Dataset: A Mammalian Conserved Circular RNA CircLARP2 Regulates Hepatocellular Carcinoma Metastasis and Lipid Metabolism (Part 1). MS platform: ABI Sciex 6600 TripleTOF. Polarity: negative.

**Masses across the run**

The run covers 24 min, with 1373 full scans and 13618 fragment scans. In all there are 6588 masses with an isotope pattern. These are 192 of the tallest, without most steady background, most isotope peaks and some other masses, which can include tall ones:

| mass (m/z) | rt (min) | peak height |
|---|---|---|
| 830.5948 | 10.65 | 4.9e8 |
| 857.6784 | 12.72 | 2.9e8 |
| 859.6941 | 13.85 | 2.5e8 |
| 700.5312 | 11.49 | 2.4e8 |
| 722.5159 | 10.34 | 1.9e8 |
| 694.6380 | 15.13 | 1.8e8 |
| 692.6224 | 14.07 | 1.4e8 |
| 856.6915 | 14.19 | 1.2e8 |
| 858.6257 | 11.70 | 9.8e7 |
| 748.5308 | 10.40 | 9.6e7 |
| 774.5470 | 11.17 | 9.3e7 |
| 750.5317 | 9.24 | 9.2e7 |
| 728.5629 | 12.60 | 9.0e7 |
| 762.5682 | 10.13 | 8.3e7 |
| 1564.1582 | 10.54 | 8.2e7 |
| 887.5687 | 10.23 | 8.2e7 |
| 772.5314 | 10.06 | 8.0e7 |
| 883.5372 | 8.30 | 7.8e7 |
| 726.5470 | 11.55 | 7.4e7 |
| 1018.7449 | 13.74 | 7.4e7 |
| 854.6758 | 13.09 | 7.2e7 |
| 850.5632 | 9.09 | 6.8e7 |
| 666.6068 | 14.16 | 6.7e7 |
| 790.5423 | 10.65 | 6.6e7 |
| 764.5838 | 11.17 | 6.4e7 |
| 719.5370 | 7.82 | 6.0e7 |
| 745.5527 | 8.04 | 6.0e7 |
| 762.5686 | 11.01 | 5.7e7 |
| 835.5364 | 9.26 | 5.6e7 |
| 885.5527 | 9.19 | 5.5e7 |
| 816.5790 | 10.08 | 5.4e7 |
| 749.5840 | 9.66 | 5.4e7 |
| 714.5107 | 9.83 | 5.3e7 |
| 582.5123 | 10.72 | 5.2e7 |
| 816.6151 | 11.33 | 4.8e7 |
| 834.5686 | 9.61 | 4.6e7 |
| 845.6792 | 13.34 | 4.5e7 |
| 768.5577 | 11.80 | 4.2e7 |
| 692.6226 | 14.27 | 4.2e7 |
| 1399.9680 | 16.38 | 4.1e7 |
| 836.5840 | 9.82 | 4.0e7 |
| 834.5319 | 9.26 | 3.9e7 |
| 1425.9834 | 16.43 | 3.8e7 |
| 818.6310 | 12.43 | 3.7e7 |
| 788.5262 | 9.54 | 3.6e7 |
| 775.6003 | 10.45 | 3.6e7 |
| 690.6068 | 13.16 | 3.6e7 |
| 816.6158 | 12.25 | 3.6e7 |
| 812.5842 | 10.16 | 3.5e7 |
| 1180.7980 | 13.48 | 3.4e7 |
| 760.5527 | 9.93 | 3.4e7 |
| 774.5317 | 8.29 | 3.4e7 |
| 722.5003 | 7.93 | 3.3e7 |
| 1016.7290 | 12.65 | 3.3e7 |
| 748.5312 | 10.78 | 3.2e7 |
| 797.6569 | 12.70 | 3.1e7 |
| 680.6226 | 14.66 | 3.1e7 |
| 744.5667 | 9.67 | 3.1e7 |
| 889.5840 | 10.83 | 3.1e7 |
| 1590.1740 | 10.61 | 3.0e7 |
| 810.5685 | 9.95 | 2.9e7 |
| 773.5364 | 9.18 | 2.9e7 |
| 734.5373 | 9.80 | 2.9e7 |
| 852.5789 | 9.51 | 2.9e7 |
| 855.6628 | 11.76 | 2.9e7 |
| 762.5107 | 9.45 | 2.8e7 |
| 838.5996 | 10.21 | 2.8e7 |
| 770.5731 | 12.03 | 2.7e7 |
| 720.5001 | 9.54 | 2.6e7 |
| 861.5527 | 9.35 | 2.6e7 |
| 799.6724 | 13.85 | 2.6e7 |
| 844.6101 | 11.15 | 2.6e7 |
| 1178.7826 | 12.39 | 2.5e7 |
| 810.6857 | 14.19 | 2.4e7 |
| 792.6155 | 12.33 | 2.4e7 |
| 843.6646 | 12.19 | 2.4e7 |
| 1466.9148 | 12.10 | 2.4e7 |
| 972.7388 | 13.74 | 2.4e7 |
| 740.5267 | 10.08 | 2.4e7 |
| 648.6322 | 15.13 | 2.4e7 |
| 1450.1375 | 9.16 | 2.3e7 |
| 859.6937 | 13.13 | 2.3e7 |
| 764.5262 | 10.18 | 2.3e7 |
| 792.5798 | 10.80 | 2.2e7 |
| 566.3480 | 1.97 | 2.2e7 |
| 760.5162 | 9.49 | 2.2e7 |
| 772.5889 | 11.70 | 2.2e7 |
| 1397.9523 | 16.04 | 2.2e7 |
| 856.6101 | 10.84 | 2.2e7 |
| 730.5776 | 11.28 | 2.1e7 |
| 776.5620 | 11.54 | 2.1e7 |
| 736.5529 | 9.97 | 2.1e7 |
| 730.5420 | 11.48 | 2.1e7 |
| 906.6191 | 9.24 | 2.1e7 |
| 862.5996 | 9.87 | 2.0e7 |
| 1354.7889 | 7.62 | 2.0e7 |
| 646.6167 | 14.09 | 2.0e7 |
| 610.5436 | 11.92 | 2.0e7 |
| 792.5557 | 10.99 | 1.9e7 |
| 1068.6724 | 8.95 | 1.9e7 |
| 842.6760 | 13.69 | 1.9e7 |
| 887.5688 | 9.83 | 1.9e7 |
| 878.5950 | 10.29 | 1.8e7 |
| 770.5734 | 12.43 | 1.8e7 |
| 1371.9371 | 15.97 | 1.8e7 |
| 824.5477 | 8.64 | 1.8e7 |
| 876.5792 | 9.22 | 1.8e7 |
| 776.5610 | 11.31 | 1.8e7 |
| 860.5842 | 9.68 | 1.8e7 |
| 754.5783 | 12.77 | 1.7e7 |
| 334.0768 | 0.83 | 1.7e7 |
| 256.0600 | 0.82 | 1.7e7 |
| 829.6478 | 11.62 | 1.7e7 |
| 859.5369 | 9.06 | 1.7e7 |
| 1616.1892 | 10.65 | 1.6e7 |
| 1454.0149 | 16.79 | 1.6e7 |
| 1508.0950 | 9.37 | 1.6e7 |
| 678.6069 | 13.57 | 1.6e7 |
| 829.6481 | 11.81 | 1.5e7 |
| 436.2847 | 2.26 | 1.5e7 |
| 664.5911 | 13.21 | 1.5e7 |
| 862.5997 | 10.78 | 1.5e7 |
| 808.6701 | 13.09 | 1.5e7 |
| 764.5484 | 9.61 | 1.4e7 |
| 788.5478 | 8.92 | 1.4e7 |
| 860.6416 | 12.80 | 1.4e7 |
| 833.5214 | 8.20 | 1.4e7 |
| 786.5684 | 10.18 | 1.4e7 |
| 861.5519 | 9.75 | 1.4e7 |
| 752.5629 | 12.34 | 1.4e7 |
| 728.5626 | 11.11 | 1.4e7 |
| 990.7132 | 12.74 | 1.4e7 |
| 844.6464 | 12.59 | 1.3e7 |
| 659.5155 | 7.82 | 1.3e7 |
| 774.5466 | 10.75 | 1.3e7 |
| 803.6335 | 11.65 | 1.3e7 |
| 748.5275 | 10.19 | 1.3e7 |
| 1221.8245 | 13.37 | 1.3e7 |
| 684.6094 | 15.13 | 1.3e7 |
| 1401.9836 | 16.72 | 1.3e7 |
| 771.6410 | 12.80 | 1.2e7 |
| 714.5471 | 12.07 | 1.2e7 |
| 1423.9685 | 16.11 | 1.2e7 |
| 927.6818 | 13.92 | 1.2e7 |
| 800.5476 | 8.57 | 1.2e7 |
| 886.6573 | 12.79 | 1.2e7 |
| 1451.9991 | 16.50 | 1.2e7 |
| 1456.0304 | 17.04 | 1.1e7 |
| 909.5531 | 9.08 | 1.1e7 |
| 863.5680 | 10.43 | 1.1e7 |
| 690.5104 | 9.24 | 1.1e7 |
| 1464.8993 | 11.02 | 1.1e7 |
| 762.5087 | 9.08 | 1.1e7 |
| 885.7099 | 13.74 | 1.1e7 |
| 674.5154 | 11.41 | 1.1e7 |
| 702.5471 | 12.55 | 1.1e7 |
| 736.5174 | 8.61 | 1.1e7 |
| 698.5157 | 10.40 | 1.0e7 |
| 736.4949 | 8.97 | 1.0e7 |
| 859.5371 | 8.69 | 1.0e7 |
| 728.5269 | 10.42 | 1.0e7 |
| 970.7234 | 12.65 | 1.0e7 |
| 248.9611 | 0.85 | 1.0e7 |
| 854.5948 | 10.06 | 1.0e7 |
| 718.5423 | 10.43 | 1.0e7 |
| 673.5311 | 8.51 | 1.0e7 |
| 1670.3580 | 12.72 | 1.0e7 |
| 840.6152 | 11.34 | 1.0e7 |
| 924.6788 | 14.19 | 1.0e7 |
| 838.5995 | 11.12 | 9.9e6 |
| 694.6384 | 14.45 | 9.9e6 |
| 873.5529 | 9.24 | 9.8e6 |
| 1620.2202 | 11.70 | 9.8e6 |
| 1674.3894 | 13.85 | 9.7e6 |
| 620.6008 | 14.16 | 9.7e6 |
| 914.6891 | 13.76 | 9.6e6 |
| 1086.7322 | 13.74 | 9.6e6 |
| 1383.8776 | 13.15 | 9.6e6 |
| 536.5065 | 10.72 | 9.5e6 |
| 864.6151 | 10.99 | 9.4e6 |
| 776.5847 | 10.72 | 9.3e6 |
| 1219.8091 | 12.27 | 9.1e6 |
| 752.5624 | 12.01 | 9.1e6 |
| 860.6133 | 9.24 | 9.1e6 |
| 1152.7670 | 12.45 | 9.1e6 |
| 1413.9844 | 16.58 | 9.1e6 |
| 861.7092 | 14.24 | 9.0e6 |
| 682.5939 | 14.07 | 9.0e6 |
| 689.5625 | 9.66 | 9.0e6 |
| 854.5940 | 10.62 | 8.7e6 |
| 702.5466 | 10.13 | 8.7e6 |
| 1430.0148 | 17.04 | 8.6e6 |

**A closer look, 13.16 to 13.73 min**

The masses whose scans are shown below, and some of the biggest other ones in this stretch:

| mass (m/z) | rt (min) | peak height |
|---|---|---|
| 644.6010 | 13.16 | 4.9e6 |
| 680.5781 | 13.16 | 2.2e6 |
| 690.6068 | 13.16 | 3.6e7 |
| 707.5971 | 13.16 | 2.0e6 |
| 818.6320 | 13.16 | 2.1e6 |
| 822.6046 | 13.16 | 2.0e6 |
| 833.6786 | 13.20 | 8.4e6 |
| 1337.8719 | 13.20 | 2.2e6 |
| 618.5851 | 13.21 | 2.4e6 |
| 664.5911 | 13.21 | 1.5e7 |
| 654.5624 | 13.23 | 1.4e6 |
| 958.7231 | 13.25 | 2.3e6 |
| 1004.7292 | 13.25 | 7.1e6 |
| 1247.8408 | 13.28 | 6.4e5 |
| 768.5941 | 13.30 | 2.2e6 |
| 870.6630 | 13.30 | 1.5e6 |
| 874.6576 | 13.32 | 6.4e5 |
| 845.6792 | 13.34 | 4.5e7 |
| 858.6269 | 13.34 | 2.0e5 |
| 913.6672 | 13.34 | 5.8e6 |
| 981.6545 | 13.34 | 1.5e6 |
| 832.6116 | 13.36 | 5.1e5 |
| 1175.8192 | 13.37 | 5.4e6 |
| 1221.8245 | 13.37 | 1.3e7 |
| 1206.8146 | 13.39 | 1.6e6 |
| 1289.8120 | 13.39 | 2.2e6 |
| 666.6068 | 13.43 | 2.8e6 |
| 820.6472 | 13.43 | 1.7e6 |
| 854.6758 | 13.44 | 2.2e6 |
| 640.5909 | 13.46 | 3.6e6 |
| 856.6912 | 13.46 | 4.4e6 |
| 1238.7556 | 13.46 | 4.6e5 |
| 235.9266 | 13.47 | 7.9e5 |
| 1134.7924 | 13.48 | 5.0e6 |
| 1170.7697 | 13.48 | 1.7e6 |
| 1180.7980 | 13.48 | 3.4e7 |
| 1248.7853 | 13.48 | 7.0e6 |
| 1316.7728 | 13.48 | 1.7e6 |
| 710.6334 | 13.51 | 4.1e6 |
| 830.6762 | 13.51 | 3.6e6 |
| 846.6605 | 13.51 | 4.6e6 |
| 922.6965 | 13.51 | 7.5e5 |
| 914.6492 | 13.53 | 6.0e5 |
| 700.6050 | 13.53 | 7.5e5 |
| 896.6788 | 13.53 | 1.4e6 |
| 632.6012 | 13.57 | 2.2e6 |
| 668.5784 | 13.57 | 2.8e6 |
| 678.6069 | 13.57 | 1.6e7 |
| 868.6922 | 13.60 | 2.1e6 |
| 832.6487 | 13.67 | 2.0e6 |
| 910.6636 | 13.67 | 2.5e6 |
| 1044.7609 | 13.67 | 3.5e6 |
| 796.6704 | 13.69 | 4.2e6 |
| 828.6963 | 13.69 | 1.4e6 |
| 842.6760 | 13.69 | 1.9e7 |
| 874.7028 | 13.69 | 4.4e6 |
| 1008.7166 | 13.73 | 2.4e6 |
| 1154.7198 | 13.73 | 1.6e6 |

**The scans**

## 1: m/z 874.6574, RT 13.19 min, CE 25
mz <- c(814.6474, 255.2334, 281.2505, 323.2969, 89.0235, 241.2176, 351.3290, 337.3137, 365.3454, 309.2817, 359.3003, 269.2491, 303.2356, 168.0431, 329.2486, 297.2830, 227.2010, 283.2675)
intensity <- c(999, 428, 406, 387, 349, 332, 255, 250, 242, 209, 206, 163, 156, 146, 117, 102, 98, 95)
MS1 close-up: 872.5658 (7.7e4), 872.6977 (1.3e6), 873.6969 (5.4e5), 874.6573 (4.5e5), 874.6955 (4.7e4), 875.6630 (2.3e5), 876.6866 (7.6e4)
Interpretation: Composition C48H93NO10P-; not identified further. Likely class: Glycerophospholipids.
Fragment ions:
  329.2486 C22H33O2-
  323.2969 C21H39O2-
  309.2817 C20H37O2-
  269.2491 C17H33O2-
  255.2334 C16H31O2-
  241.2176 C15H29O2-
  168.0431 C4H11NO4P-

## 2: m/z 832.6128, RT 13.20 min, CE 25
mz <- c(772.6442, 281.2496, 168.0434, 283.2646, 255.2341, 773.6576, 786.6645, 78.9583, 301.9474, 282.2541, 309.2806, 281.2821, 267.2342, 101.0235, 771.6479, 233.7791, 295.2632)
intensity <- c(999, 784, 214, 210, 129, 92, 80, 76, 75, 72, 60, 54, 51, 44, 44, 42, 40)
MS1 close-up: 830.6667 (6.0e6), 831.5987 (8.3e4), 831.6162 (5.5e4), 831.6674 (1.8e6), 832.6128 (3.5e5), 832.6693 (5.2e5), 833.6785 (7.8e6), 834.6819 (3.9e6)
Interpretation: Tentative composition C45H87NO10P-. The spectrum may be mixed.
Fragment ions:
  309.2806 C20H37O2-
  283.2646 C18H35O2-
  281.2496 C18H33O2-
  267.2342 C17H31O2-
  255.2341 C16H31O2-
  168.0434 C4H11NO4P-
  78.9583 O3P-

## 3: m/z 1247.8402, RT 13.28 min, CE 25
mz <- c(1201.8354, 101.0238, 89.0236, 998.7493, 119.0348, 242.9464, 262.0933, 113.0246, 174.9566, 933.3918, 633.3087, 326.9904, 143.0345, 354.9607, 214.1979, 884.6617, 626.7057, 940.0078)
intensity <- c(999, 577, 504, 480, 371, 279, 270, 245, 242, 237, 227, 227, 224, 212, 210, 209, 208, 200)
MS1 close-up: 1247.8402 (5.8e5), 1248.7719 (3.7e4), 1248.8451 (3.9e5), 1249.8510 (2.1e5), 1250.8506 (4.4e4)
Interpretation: Losses from the precursor: CH2O2 to 1201.8354.

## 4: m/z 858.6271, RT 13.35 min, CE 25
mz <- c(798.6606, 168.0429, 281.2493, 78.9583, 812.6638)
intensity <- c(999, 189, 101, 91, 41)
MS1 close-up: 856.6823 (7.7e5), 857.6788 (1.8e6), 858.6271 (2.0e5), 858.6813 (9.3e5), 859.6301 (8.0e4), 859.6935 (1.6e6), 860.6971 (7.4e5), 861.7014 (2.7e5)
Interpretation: Tentative composition C47H89NO10P-. This ion alone may not settle the call. Much of the strong signal is not assigned to this ion. The spectrum may be mixed.

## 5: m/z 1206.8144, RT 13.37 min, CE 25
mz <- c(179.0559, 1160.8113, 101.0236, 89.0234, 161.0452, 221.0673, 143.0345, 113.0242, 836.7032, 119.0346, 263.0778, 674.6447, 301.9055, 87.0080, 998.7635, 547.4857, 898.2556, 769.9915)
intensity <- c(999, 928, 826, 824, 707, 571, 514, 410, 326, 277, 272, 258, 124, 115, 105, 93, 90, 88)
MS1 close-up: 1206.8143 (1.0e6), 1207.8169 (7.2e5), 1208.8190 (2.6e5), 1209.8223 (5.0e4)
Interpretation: Tentative composition C63H116NO20-. This ion alone may not settle the call.
Fragment ions:
  836.7032 C50H94NO8-
  263.0778 C10H15O8-
  221.0673 C8H13O7-
  179.0559 C6H11O6-
  161.0452 C6H9O5-
  143.0345 C6H7O4-
  119.0346 C4H7O4-
  113.0242 C5H5O3-

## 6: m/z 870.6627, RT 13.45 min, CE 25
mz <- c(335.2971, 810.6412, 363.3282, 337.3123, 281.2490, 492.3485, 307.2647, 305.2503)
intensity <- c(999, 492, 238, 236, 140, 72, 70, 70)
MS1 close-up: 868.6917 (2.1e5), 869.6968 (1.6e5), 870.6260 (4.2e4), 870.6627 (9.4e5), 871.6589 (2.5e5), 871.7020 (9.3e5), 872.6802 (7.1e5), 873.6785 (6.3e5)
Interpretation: A weak lead: PC O-40:3, C48H92NO7P, [M+HCOO]-. This scan alone may not settle the call.
Fragment ions:
  810.6412 C47H89NO7P- (C2H4O2 lost)
  492.3485 C25H51NO6P-
  363.3282 C24H43O2-
  337.3123 C22H41O2-
  335.2971 C22H39O2-
  307.2647 C20H35O2-
  305.2503 C20H33O2-
  281.2490 C18H33O2-

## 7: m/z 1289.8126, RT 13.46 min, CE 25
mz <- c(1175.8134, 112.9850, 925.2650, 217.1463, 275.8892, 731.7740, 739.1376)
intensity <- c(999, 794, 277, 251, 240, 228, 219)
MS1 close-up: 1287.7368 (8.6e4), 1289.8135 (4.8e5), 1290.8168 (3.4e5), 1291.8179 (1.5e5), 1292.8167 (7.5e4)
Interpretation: Tentative composition C64H116F3N2O20-. This ion alone may not settle the call.
Fragment ions:
  112.9850 C2F3O2-

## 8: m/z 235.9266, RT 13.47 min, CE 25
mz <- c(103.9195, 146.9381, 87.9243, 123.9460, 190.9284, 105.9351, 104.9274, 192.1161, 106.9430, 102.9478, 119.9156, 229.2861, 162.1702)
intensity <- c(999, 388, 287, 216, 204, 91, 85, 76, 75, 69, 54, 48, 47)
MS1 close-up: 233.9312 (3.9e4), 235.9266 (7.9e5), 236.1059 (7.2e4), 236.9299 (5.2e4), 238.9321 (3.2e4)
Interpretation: Likely inorganic or metal-containing ion.

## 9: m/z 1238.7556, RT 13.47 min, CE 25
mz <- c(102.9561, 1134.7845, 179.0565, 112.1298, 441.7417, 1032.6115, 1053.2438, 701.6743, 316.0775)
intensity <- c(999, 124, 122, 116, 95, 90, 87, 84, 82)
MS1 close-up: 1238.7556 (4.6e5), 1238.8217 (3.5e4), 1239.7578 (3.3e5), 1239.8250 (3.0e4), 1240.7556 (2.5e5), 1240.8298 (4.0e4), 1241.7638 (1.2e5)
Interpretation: Tentative composition C61H114ClNNaO20-. This ion alone may not settle the call.

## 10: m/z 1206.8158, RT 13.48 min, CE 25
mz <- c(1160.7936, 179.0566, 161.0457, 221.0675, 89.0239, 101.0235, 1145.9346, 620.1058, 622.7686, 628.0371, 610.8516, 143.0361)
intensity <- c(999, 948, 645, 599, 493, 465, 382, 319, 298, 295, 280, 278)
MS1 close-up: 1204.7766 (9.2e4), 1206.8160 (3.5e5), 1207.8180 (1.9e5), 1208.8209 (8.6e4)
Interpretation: Tentative composition C63H116NO20-. This ion alone may not settle the call.

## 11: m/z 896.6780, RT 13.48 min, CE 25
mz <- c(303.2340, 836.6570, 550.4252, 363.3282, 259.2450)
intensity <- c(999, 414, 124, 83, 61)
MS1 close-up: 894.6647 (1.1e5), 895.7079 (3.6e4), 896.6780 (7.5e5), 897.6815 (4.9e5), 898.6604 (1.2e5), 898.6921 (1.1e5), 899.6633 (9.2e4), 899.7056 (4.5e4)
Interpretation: Probably PC O-42:4, C50H94NO7P, as [M+HCOO]-.
Fragment ions:
  836.6570 C49H91NO7P- (C2H4O2 lost)
  550.4252 C29H61NO6P-
  363.3282 C24H43O2-
  303.2340 C20H31O2-

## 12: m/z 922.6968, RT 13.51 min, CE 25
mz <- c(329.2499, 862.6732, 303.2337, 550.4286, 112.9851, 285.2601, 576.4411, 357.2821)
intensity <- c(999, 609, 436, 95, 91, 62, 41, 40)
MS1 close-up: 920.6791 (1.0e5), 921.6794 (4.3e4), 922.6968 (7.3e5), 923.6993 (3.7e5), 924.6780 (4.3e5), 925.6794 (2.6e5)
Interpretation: A weak lead: PC O-44:5, C52H96NO7P, [M+HCOO]-.
Fragment ions:
  862.6732 C51H93NO7P- (C2H4O2 lost)
  576.4411 C31H63NO6P-
  329.2499 C22H33O2-
  303.2337 C20H31O2-
  285.2601 C21H33-

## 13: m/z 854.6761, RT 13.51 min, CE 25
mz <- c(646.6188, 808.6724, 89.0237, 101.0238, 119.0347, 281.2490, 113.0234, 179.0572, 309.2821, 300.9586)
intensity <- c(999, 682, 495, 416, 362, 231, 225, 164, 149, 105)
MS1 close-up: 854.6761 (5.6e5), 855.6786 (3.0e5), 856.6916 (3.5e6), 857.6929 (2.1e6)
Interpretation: Composition C49H92NO10-; not identified further.

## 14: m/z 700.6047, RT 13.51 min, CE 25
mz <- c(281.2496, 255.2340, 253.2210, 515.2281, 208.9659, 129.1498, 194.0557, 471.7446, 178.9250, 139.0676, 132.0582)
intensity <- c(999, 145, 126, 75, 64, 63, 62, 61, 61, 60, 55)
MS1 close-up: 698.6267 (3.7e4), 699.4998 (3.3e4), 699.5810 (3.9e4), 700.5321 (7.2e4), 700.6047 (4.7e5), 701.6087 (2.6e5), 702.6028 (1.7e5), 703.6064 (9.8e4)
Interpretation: A weak lead: Cer 42:1;O3, C42H83NO4, [M+Cl]-. This ion alone may not settle the call.
Fragment ions:
  281.2496 C18H33O2-
  255.2340 C16H31O2-
  132.0582 C6H11ClN-

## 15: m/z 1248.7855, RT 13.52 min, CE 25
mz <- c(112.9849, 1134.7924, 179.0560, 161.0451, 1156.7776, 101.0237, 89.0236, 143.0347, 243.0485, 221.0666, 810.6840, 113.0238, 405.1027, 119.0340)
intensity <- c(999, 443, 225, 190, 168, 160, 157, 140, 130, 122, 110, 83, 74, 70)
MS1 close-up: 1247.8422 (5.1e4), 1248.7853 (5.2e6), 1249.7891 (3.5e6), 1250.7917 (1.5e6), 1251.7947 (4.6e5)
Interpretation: Composition C62H115NNaO22-; not identified further. This ion alone may not settle the call.
Fragment ions:
  1156.7776 C62H110NO18-
  405.1027 C14H22NaO12-
  243.0485 C8H12NaO7-
  221.0666 C8H13O7-
  179.0560 C6H11O6-
  161.0451 C6H9O5-
  143.0347 C6H7O4-
  113.0238 C5H5O3-

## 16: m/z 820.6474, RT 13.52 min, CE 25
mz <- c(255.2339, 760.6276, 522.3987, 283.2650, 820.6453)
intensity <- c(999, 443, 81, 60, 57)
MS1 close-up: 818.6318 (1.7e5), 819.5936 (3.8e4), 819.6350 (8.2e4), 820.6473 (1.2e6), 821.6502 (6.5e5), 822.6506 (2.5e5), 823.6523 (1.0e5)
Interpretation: A weak lead: PC O-36:0, C44H90NO7P, [M+HCOO]-.
Fragment ions:
  820.6453 precursor
  283.2650 C18H35O2-
  255.2339 C16H31O2-

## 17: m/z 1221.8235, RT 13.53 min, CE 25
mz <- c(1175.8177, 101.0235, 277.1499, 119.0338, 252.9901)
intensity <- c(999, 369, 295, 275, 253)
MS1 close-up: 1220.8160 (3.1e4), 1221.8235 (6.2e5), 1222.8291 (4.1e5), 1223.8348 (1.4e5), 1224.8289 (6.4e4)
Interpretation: Composition C63H117N2O20-; not identified further. This scan alone may not settle the call.

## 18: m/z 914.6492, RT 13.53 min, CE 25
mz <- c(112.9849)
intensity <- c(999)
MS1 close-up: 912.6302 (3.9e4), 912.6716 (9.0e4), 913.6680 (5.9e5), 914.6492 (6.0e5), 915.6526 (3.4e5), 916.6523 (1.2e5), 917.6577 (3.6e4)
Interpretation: Tentative composition C48H94NNaO11P-. This ion alone may not settle the call.

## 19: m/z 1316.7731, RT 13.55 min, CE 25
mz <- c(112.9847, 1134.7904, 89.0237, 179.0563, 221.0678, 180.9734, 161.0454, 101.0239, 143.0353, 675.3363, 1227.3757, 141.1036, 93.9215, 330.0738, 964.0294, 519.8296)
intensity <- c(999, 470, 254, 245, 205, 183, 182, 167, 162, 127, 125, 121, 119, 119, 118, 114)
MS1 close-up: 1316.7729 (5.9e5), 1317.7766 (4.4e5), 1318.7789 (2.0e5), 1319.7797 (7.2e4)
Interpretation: Unknown.

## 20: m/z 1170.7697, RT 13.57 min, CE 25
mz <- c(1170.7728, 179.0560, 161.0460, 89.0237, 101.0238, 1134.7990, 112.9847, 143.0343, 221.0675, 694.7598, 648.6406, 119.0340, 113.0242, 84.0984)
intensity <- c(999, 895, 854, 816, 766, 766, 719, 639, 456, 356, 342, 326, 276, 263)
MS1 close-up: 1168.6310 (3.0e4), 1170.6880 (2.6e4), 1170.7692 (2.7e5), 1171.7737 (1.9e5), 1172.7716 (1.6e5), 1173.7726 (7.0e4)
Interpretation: Composition C60H113ClNO18-; not identified further. This ion alone may not settle the call.

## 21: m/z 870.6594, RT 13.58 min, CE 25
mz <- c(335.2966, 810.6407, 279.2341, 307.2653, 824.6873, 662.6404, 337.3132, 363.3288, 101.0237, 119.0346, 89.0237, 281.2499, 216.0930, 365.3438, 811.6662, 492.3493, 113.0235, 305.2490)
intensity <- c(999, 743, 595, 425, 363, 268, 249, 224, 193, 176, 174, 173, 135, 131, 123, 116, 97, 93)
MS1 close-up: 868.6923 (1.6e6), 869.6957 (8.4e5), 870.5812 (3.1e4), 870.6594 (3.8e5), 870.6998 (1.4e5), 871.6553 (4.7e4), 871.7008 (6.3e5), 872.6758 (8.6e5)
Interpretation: C49H93NO9P-; most likely C48H92NO7P as [M+HCOO]-. No structure assigned. Likely class: Glycerophospholipids.
Fragment ions:
  810.6407 C47H89NO7P- (C2H4O2 lost)
  365.3438 C24H45O2-
  363.3288 C24H43O2-
  337.3132 C22H41O2-
  335.2966 C22H39O2-
  307.2653 C20H35O2-
  305.2490 C20H33O2-
  281.2499 C18H33O2-
  279.2341 C18H31O2-
  119.0346 C4H7O4-

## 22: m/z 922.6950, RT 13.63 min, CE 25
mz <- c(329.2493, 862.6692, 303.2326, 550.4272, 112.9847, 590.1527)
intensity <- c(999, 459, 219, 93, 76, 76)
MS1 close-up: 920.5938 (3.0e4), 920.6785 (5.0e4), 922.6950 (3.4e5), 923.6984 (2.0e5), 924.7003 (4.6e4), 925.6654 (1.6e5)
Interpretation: A weak lead: PC O-44:5, C52H96NO7P, [M+HCOO]-.
Fragment ions:
  550.4272 C29H61NO6P-
  329.2493 C22H33O2-

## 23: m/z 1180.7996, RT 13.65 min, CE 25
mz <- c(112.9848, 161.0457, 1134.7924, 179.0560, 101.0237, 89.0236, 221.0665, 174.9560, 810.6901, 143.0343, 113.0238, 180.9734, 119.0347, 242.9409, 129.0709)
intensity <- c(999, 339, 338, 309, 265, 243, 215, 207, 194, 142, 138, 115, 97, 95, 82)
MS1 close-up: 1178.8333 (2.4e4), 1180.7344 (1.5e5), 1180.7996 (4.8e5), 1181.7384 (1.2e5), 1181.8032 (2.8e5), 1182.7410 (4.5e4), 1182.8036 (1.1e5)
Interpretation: Elutes with scan 20, and together they fit one molecule, C60H113NO18, as [M+Cl]- there and [M+HCOO]- here. The ion is then C61H114NO20-.

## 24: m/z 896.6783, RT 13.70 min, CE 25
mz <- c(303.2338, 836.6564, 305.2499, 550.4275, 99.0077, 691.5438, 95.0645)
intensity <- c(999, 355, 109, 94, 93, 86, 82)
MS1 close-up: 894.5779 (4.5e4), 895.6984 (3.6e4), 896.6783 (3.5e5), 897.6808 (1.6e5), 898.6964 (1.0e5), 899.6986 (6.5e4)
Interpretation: Composition C51H95NO9P-; not identified further. Likely class: Glycerophospholipids.
Fragment ions:
  836.6564 C49H91NO7P- (C2H4O2 lost)
  691.5438 C42H76O5P-
  550.4275 C29H61NO6P-
  305.2499 C20H33O2-
  303.2338 C20H31O2-

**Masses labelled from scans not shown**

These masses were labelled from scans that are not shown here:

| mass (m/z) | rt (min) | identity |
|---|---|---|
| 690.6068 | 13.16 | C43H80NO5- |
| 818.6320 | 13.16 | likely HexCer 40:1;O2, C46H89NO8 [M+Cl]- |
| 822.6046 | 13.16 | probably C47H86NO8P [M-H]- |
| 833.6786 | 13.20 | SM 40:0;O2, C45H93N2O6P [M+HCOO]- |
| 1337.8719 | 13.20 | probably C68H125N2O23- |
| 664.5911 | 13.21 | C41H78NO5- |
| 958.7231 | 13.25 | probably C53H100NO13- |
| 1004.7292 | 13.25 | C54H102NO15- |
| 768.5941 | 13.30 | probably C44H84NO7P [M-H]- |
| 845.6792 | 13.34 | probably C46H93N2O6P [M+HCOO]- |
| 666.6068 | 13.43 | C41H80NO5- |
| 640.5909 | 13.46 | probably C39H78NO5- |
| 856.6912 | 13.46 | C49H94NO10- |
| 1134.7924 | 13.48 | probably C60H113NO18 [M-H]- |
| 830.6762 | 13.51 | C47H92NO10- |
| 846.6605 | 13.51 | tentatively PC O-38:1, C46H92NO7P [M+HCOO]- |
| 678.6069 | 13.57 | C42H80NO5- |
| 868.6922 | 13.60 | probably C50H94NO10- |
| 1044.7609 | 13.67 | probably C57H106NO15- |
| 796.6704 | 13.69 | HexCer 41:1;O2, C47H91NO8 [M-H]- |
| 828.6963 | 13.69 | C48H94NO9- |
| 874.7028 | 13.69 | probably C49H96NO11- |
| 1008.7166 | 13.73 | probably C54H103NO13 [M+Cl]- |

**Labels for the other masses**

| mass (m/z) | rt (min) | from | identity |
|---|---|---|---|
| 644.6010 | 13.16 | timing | probably [M-H]- of the molecule that gives 690.6068 (C42H79NO3) |
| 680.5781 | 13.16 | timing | probably [M+Cl]- of the molecule that gives 690.6068 (C42H79NO3) |
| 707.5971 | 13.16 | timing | probably [M+NO3]- of the molecule that gives 690.6068 (C42H79NO3) |
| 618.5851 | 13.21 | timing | probably [M-H]- of the molecule that gives 664.5911 (C40H77NO3) |
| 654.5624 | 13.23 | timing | probably [M+Cl]- of the molecule that gives 664.5911 (C40H77NO3) |
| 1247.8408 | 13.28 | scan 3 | unlabelled |
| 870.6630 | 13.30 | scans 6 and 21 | tentatively PC O-40:3, C48H92NO7P [M+HCOO]- |
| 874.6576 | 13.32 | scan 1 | C48H93NO10P- |
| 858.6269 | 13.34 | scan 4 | tentatively C47H89NO10P- (the spectrum may be mixed) |
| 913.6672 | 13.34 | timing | probably [M+HCOO+HCOONa]- of the molecule that gives 845.6792 (C46H93N2O6P) |
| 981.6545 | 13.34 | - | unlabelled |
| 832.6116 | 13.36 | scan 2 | tentatively C45H87NO10P- (the spectrum may be mixed) |
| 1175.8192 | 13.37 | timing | probably [M-H]- of the molecule that gives 1221.8245 (C62H116N2O18) |
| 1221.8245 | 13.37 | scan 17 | probably C63H117N2O20-, which with 1175.8192 fits [M+HCOO]- of C62H116N2O18 |
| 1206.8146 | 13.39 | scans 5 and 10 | tentatively C63H116NO20- |
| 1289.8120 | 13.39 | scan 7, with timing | tentatively C64H116F3N2O20-, though it may just be [M+HCOO+HCOONa]- of the molecule that gives 1221.8245 (C62H116N2O18) |
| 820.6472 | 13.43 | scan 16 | tentatively PC O-36:0, C44H90NO7P [M+HCOO]- |
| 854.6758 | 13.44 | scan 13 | probably C49H92NO10- |
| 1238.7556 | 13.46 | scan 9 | tentatively C61H114ClNNaO20- |
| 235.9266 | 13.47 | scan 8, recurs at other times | probably an inorganic or metal-containing ion (perhaps background, or a peak's tail) |
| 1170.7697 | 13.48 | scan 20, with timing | probably [M+Cl]- of the molecule that gives 1134.7924 (C60H113NO18) |
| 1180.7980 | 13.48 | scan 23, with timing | probably [M+HCOO]- of the molecule that gives 1134.7924 (C60H113NO18) |
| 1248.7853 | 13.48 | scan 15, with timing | probably C62H115NNaO22-, though it may just be [M+CF3COO]- of the molecule that gives 1134.7924 (C60H113NO18) |
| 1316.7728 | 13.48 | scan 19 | unlabelled |
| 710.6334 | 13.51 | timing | probably [M+HCOO]- of the molecule that gives 700.6050 (tentatively Cer 42:1;O3) |
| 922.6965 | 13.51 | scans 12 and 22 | tentatively PC O-44:5, C52H96NO7P [M+HCOO]- |
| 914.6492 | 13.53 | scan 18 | tentatively C48H94NNaO11P- |
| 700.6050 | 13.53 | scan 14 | tentatively Cer 42:1;O3, C42H83NO4 [M+Cl]- |
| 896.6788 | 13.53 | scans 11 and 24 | likely PC O-42:4, C50H94NO7P [M+HCOO]- |
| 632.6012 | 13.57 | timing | probably [M-H]- of the molecule that gives 678.6069 (C41H79NO3) |
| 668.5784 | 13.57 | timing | probably [M+Cl]- of the molecule that gives 678.6069 (C41H79NO3) |
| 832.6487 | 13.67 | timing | probably [M+Cl]- of the molecule that gives 796.6704 (HexCer 41:1;O2) |
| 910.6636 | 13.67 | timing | probably [M+CF3COO]- of the molecule that gives 796.6704 (HexCer 41:1;O2) |
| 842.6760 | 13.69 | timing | probably [M+HCOO]- of the molecule that gives 796.6704 (HexCer 41:1;O2) |
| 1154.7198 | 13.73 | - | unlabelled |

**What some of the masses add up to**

- At 13.16 min, 4 masses probably come from one molecule, C42H79NO3: 690.6068 [M+HCOO]-, 644.6010 [M-H]-, 680.5781 [M+Cl]- and 707.5971 [M+NO3]-.
- At 13.21 min, 3 masses probably come from one molecule, C40H77NO3: 664.5911 [M+HCOO]-, 618.5851 [M-H]- and 654.5624 [M+Cl]-.
- At 13.34 min, 2 masses probably come from one molecule, C46H93N2O6P: 845.6792 [M+HCOO]- and 913.6672 [M+HCOO+HCOONa]-.
- At 13.37 min, 2 masses probably come from one molecule, C62H116N2O18: 1221.8245 [M+HCOO]- and 1175.8192 [M-H]-.
- At 13.48 min, 3 masses probably come from one molecule, C60H113NO18: 1134.7924 [M-H]-, 1180.7980 [M+HCOO]- and 1170.7697 [M+Cl]-.
- At 13.53 min, 2 masses probably come from one molecule, tentatively Cer 42:1;O3 (C42H83NO4): 700.6050 [M+Cl]- and 710.6334 [M+HCOO]-.
- At 13.57 min, 3 masses probably come from one molecule, C41H79NO3: 678.6069 [M+HCOO]-, 632.6012 [M-H]- and 668.5784 [M+Cl]-.
- At 13.69 min, 4 masses probably come from one molecule, HexCer 41:1;O2 (C47H91NO8): 796.6704 [M-H]-, 842.6760 [M+HCOO]-, 832.6487 [M+Cl]- and 910.6636 [M+CF3COO]-.